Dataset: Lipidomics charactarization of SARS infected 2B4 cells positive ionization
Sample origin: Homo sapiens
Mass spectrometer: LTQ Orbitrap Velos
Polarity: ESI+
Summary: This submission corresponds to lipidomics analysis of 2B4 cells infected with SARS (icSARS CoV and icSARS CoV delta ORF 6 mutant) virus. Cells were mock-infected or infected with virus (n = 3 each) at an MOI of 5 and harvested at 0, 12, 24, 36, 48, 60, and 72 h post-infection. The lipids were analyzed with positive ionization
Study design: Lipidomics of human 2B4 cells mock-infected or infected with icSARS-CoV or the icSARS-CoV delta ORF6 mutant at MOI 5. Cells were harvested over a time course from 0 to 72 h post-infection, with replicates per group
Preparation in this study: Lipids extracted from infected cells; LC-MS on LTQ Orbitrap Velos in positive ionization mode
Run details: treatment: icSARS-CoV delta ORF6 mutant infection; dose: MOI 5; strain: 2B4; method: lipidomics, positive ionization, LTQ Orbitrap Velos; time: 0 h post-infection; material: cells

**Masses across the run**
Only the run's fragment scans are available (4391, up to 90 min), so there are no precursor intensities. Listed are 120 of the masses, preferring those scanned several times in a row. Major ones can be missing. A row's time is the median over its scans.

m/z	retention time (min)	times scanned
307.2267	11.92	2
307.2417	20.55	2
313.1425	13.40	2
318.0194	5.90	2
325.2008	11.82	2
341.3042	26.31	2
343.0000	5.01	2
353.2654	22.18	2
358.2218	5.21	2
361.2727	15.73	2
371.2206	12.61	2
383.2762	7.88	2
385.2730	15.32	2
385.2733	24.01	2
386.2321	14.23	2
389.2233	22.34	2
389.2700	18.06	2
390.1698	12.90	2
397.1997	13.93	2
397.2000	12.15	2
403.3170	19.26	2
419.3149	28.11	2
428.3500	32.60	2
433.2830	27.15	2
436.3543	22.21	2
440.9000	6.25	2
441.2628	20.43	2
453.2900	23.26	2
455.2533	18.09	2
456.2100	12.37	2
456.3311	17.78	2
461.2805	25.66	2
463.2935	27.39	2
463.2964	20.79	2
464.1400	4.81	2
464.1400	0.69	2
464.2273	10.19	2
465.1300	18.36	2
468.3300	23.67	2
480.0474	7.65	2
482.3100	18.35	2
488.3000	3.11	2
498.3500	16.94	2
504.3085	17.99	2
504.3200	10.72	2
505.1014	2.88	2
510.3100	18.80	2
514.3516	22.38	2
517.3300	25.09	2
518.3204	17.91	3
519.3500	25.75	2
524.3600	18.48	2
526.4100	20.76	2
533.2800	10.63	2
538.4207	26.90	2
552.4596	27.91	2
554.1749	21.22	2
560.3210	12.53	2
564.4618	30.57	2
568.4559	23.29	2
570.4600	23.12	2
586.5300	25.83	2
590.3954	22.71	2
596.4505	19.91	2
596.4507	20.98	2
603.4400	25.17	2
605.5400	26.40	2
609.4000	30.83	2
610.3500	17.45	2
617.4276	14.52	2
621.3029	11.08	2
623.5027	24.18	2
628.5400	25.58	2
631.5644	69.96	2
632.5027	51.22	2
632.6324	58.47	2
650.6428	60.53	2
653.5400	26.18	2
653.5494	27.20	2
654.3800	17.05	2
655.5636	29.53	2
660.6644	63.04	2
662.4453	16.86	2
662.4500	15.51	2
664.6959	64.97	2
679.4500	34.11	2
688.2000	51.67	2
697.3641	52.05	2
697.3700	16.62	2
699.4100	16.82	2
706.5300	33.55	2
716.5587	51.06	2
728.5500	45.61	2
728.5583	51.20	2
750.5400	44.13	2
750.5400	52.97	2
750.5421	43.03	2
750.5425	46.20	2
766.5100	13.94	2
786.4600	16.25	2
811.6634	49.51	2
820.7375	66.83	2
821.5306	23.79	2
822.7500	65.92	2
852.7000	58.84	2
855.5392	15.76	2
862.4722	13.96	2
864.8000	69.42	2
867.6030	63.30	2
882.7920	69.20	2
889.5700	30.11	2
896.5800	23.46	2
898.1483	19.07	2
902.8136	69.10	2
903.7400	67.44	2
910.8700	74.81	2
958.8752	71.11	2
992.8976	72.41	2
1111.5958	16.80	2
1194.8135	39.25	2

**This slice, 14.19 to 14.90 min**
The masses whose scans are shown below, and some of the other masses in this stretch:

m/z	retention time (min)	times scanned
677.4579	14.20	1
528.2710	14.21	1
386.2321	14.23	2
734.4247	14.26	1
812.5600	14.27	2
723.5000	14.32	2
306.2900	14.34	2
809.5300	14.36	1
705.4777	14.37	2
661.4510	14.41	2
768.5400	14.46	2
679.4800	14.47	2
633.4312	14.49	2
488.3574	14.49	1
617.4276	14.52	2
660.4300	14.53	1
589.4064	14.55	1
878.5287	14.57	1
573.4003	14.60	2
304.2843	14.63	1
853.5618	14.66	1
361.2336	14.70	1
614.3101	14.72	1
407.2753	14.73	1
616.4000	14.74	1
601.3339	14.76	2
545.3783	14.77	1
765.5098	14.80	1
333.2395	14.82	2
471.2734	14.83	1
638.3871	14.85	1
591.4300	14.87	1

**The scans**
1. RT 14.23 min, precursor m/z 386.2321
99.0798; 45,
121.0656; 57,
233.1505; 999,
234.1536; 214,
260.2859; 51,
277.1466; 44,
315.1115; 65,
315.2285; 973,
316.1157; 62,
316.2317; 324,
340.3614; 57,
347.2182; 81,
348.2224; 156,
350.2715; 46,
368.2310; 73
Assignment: Ion formula probably C23H32NO4+. This scan alone may not settle the call. Some main peaks are unassigned, so the spectrum may be mixed.

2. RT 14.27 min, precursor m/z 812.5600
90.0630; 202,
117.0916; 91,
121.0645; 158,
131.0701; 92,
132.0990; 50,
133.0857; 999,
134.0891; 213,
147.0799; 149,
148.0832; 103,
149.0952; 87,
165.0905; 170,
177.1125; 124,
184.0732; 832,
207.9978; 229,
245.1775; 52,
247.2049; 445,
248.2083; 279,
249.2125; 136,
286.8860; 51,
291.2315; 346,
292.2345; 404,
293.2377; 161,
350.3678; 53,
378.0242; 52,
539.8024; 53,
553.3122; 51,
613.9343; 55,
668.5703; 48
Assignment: Fragments with one fitting formula: 131.0701 C6H11O3+, 117.0916 C6H13O2+.

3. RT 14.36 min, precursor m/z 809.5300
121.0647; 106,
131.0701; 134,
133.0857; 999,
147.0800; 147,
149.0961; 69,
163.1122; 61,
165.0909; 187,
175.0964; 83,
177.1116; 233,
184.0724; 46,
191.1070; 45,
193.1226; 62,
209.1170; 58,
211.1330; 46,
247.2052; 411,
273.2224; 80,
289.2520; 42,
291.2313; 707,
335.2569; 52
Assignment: Fragments with one fitting formula: 163.1122 C11H15O+, 149.0961 C10H13O+, 131.0701 C6H11O3+, 121.0647 C8H9O+.

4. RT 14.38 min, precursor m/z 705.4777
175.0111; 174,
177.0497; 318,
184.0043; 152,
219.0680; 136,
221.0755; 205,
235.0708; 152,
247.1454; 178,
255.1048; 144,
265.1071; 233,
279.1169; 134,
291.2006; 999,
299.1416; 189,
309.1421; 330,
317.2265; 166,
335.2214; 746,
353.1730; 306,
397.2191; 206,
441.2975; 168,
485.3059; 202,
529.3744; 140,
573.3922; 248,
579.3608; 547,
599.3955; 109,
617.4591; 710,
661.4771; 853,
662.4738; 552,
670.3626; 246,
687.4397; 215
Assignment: Ion formula probably C37H69O12+. This scan alone may not settle the call. Some main peaks are unassigned, so the spectrum may be mixed.

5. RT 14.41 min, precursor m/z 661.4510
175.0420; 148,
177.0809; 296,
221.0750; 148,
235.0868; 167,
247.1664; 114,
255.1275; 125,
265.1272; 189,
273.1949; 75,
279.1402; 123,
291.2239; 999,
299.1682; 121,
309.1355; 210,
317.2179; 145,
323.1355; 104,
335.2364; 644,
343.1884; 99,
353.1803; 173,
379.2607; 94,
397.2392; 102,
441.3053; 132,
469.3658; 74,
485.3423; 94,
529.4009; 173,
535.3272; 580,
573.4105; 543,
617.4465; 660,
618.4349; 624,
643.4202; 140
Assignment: Ion formula probably C35H65O11+. This scan alone may not settle the call. Some main peaks are unassigned, so the spectrum may be mixed.

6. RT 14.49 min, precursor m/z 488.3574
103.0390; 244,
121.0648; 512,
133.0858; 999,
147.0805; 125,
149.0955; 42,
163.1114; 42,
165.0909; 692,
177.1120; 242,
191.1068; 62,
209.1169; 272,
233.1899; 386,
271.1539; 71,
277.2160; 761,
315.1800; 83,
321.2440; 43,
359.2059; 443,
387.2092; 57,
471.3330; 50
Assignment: [M+NH4]+ of C26H46O7; best candidate, uncertain: CC(C)(C)CC(C)(C)c1ccc(OCCOCCOCCOCCOCCOCCO)cc1.
Ranked candidates for C26H46O7 [M+NH4]+:
  CC(C)(C)CC(C)(C)c1ccc(OCCOCCOCCOCCOCCOCCO)cc1 (0.50)
  something else (0.50)
Annotated peaks:
  m/z 103.0390 C4H7O3+
  m/z 121.0648 C8H9O+
  m/z 147.0805 C10H11O+
  m/z 149.0955 C10H13O+
  m/z 163.1114 C11H15O+
  m/z 165.0909 C10H13O2+
  m/z 191.1068 C12H15O2+
  m/z 209.1169 C12H17O3+
  m/z 233.1899 C16H25O+
  m/z 271.1539 C14H23O5+
  m/z 315.1800 C16H27O6+ loss of C10H23NO
  m/z 359.2059 C18H31O7+ loss of C8H19N
  m/z 471.3330 C26H47O7+ loss of NH3

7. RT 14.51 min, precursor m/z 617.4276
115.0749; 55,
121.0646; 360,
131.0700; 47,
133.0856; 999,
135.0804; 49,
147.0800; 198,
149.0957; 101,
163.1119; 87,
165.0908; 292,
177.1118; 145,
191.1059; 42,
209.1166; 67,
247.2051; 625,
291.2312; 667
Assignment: Level 3: C33H60O10 | [M+H]+ | Nonoxynol-9 or isomer | c1cc(CCCCCCCCC)ccc1OCCOCCOCCOCCOCCOCCOCCOCCOCCO.
Annotated peaks:
  m/z 121.0646 C8H9O+
  m/z 133.0856 C6H13O3+
  m/z 147.0800 C10H11O+
  m/z 149.0957 C10H13O+
  m/z 165.0908 C10H13O2+
  m/z 177.1118 C8H17O4+
  m/z 247.2051 C17H27O+
  m/z 291.2312 C19H31O2+

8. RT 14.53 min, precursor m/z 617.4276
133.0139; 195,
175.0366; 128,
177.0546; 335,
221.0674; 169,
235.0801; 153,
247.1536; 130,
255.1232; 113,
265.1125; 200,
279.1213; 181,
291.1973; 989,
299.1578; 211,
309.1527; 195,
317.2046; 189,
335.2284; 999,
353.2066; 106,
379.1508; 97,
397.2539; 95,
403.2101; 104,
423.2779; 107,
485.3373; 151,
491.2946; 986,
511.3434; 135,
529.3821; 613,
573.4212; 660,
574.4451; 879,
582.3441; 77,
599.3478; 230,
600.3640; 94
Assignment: Composition C33H61O10+; not identified further. This scan alone may not settle the call. Some main peaks are unassigned, so the spectrum may be mixed.

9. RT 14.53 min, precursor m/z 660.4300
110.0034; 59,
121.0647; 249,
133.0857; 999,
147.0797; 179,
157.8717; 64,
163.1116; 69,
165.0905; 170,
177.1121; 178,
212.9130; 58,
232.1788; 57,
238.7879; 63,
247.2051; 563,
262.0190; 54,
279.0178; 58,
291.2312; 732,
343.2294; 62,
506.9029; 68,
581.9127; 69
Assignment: Tentative formulas, best first: C34H62NO11+ 0.72. Assuming C34H62NO11+: peaks explained: 291.2312 C19H31O2+, 262.0190 C8H8NO9+, 247.2051 C17H27O+, 177.1121 C8H17O4+, 165.0905 C10H13O2+, 163.1116 C11H15O+, 147.0797 C10H11O+, 133.0857 C6H13O3+, 121.0647 C8H9O+.

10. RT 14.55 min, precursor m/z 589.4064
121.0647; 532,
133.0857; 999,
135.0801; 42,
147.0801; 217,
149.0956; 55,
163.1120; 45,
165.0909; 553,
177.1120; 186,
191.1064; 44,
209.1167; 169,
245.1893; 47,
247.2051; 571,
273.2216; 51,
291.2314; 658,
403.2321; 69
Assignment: Ion formula probably C30H57N2O9+. This scan alone may not settle the call.
Annotated peaks:
  m/z 121.0647 C8H9O+
  m/z 133.0857 C6H13O3+
  m/z 135.0801 C9H11O+
  m/z 147.0801 C10H11O+
  m/z 149.0956 C10H13O+
  m/z 163.1120 C11H15O+
  m/z 165.0909 C10H13O2+
  m/z 177.1120 C8H17O4+
  m/z 191.1064 C12H15O2+
  m/z 209.1167 C12H17O3+
  m/z 245.1893 C17H25O+
  m/z 247.2051 C17H27O+
  m/z 273.2216 C19H29O+
  m/z 291.2314 C19H31O2+
  m/z 403.2321 C20H35O8+ loss of C10H22N2O

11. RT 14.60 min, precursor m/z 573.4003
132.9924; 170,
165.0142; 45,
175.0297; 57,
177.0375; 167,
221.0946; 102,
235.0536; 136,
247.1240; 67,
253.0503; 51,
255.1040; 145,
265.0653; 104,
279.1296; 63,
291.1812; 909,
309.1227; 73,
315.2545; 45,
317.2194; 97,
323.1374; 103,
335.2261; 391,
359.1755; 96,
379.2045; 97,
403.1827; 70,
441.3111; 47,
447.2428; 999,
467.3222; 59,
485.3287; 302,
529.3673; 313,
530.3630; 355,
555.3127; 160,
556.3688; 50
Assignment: Ion formula probably C31H57O9+. This scan alone may not settle the call. Some main peaks are unassigned, so the spectrum may be mixed.

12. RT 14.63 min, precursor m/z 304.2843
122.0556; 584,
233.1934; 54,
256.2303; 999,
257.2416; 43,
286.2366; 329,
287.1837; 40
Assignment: Ion formula probably C17H38NO3+. This scan alone may not settle the call. Some main peaks are unassigned, so the spectrum may be mixed.

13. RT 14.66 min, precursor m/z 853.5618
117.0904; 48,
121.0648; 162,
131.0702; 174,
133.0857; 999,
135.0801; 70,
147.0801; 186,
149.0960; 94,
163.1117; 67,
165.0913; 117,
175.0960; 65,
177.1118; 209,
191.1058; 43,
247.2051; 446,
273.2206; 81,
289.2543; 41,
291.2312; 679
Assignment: Fragments with one fitting formula: 165.0913 C10H13O2+, 163.1117 C11H15O+, 149.0960 C10H13O+, 131.0702 C6H11O3+, 121.0648 C8H9O+.

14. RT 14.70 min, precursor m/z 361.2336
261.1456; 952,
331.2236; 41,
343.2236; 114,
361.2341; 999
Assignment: Ion formula probably C20H34NaO4+. Another ion of the same compound would help confirm this.
Annotated peaks:
  m/z 261.1456 C14H22NaO3+ loss of C6H12O
  m/z 331.2236 C19H32NaO3+ loss of CH2O
  m/z 343.2236 C20H32NaO3+ loss of H2O
  m/z 361.2341 C20H34NaO4+ (precursor)

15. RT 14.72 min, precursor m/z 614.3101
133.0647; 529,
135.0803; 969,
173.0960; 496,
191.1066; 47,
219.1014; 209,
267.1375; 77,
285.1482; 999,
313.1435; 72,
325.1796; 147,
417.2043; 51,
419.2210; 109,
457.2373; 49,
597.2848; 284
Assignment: [M+NH4]+ of C37H40O7; a weak lead is CC(C)(c1ccc(OCC(O)COc2ccc(Cc3ccc(OCC4CO4)cc3)cc2)cc1)c1ccc(OCC2CO2)cc1 or something close to it.
Annotated peaks:
  m/z 133.0647 C9H9O+
  m/z 135.0803 C9H11O+
  m/z 173.0960 C12H13O+
  m/z 191.1066 C12H15O2+
  m/z 219.1014 C13H15O3+
  m/z 267.1375 C18H19O2+
  m/z 285.1482 C18H21O3+
  m/z 313.1435 C19H21O4+
  m/z 325.1796 C21H25O3+
  m/z 417.2043 C27H29O4+ loss of C10H15NO3
  m/z 419.2210 C27H31O4+ loss of C10H13NO3
  m/z 457.2373 C30H33O4+ loss of C7H11NO3
  m/z 597.2848 C37H41O7+ loss of NH3

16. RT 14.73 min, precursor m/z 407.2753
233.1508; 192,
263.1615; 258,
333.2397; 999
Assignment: Tentative formulas, best first: C22H40NaO5+ 0.11.

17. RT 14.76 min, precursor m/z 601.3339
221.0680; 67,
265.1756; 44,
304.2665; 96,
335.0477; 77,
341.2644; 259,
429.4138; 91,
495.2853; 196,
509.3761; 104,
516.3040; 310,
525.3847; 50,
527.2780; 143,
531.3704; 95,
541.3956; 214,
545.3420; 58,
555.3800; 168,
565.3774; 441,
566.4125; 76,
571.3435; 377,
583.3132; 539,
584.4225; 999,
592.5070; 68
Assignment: Composition C27H54O12P+; not identified further. This scan alone may not settle the call. Some main peaks are unassigned, so the spectrum may be mixed.

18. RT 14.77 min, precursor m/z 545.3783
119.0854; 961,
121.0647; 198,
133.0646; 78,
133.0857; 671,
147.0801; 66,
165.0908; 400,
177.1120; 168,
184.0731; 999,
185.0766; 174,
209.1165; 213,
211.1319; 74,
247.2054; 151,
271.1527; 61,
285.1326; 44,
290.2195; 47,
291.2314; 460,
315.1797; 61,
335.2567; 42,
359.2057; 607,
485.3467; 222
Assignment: Fragments with one fitting formula: 121.0647 C8H9O+, 119.0854 C9H11+.

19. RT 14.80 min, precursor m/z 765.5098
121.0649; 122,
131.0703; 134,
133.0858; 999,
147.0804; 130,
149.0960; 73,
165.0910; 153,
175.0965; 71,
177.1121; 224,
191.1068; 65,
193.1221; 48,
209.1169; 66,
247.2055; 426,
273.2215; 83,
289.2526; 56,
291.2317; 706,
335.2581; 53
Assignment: Ion formula probably C38H73N2O13+.
Annotated peaks:
  m/z 121.0649 C8H9O+
  m/z 131.0703 C6H11O3+
  m/z 133.0858 C6H13O3+
  m/z 147.0804 C10H11O+
  m/z 149.0960 C10H13O+
  m/z 165.0910 C10H13O2+
  m/z 175.0965 C8H15O4+
  m/z 177.1121 C8H17O4+
  m/z 191.1068 C12H15O2+
  m/z 193.1221 C12H17O2+
  m/z 209.1169 C12H17O3+
  m/z 247.2055 C17H27O+
  m/z 273.2215 C19H29O+
  m/z 289.2526 C20H33O+
  m/z 291.2317 C19H31O2+
  m/z 335.2581 C21H35O3+

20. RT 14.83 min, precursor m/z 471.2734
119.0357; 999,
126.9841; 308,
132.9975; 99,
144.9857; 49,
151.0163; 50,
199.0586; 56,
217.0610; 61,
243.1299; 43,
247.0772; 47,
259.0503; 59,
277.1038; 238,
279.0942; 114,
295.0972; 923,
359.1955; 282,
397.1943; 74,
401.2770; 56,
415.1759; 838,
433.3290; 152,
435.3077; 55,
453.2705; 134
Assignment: Ion formula probably C28H39O6+. This scan alone may not settle the call. Some main peaks are unassigned, so the spectrum may be mixed.

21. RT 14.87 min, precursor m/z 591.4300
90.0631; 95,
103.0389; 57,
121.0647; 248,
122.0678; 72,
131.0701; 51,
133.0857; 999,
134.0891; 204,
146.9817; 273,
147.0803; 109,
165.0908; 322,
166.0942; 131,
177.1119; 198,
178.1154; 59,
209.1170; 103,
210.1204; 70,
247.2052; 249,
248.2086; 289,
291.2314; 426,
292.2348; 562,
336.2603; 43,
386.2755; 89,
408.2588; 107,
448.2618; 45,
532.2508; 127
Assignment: Tentative formulas, best first: C29H59N4O8+ 0.18. Fragments with one fitting formula: 133.0857 C6H13O3+, 131.0701 C6H11O3+, 121.0647 C8H9O+, 103.0389 C4H7O3+. Often a marker: 133.0857 (polyethylene glycol unit); isomers are possible.

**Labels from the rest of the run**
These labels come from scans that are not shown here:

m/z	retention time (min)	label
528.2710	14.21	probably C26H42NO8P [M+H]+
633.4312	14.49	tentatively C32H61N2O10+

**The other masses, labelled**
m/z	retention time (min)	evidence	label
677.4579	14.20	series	likely an ethoxylated polymer, one of a series with steps of C2H4O
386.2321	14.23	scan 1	tentatively C23H32NO4+ (the spectrum may be mixed)
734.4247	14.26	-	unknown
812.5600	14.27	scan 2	unknown
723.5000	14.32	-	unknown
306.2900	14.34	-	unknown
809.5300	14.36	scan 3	unknown
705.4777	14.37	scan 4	tentatively C37H69O12+ (the spectrum may be mixed)
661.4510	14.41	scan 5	tentatively C35H65O11+ (the spectrum may be mixed)
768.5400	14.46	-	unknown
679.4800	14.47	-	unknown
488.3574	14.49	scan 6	tentatively CC(C)(C)CC(C)(C)c1ccc(OCCOCCOCCOCCOCCOCCO)cc1, C26H46O7 [M+NH4]+, usually a lab contaminant
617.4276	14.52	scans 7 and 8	tentatively Nonoxynol-9 or an isomer, C33H60O10 [M+H]+, usually a lab contaminant
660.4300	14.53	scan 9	unknown
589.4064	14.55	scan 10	tentatively C30H57N2O9+
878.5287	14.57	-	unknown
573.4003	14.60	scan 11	tentatively C31H57O9+ (the spectrum may be mixed)
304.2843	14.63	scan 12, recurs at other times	tentatively C17H38NO3+ (the spectrum may be mixed) (perhaps background, or a peak's tail)
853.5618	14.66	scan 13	unknown
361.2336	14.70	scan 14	tentatively C20H34NaO4+
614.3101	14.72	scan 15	tentatively CC(C)(c1ccc(OCC(O)COc2ccc(Cc3ccc(OCC4CO4)cc3)cc2)cc1)c1ccc(OCC2CO2)cc1 or an isomer, C37H40O7 [M+NH4]+
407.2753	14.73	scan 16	unknown
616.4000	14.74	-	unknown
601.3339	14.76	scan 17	probably C27H54O12P+ (the spectrum may be mixed)
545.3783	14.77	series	likely an ethoxylated polymer, one of a series with steps of C2H4O
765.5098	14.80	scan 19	tentatively C38H73N2O13+
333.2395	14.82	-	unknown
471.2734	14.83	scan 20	tentatively C28H39O6+ (the spectrum may be mixed)
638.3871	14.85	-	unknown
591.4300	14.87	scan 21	unknown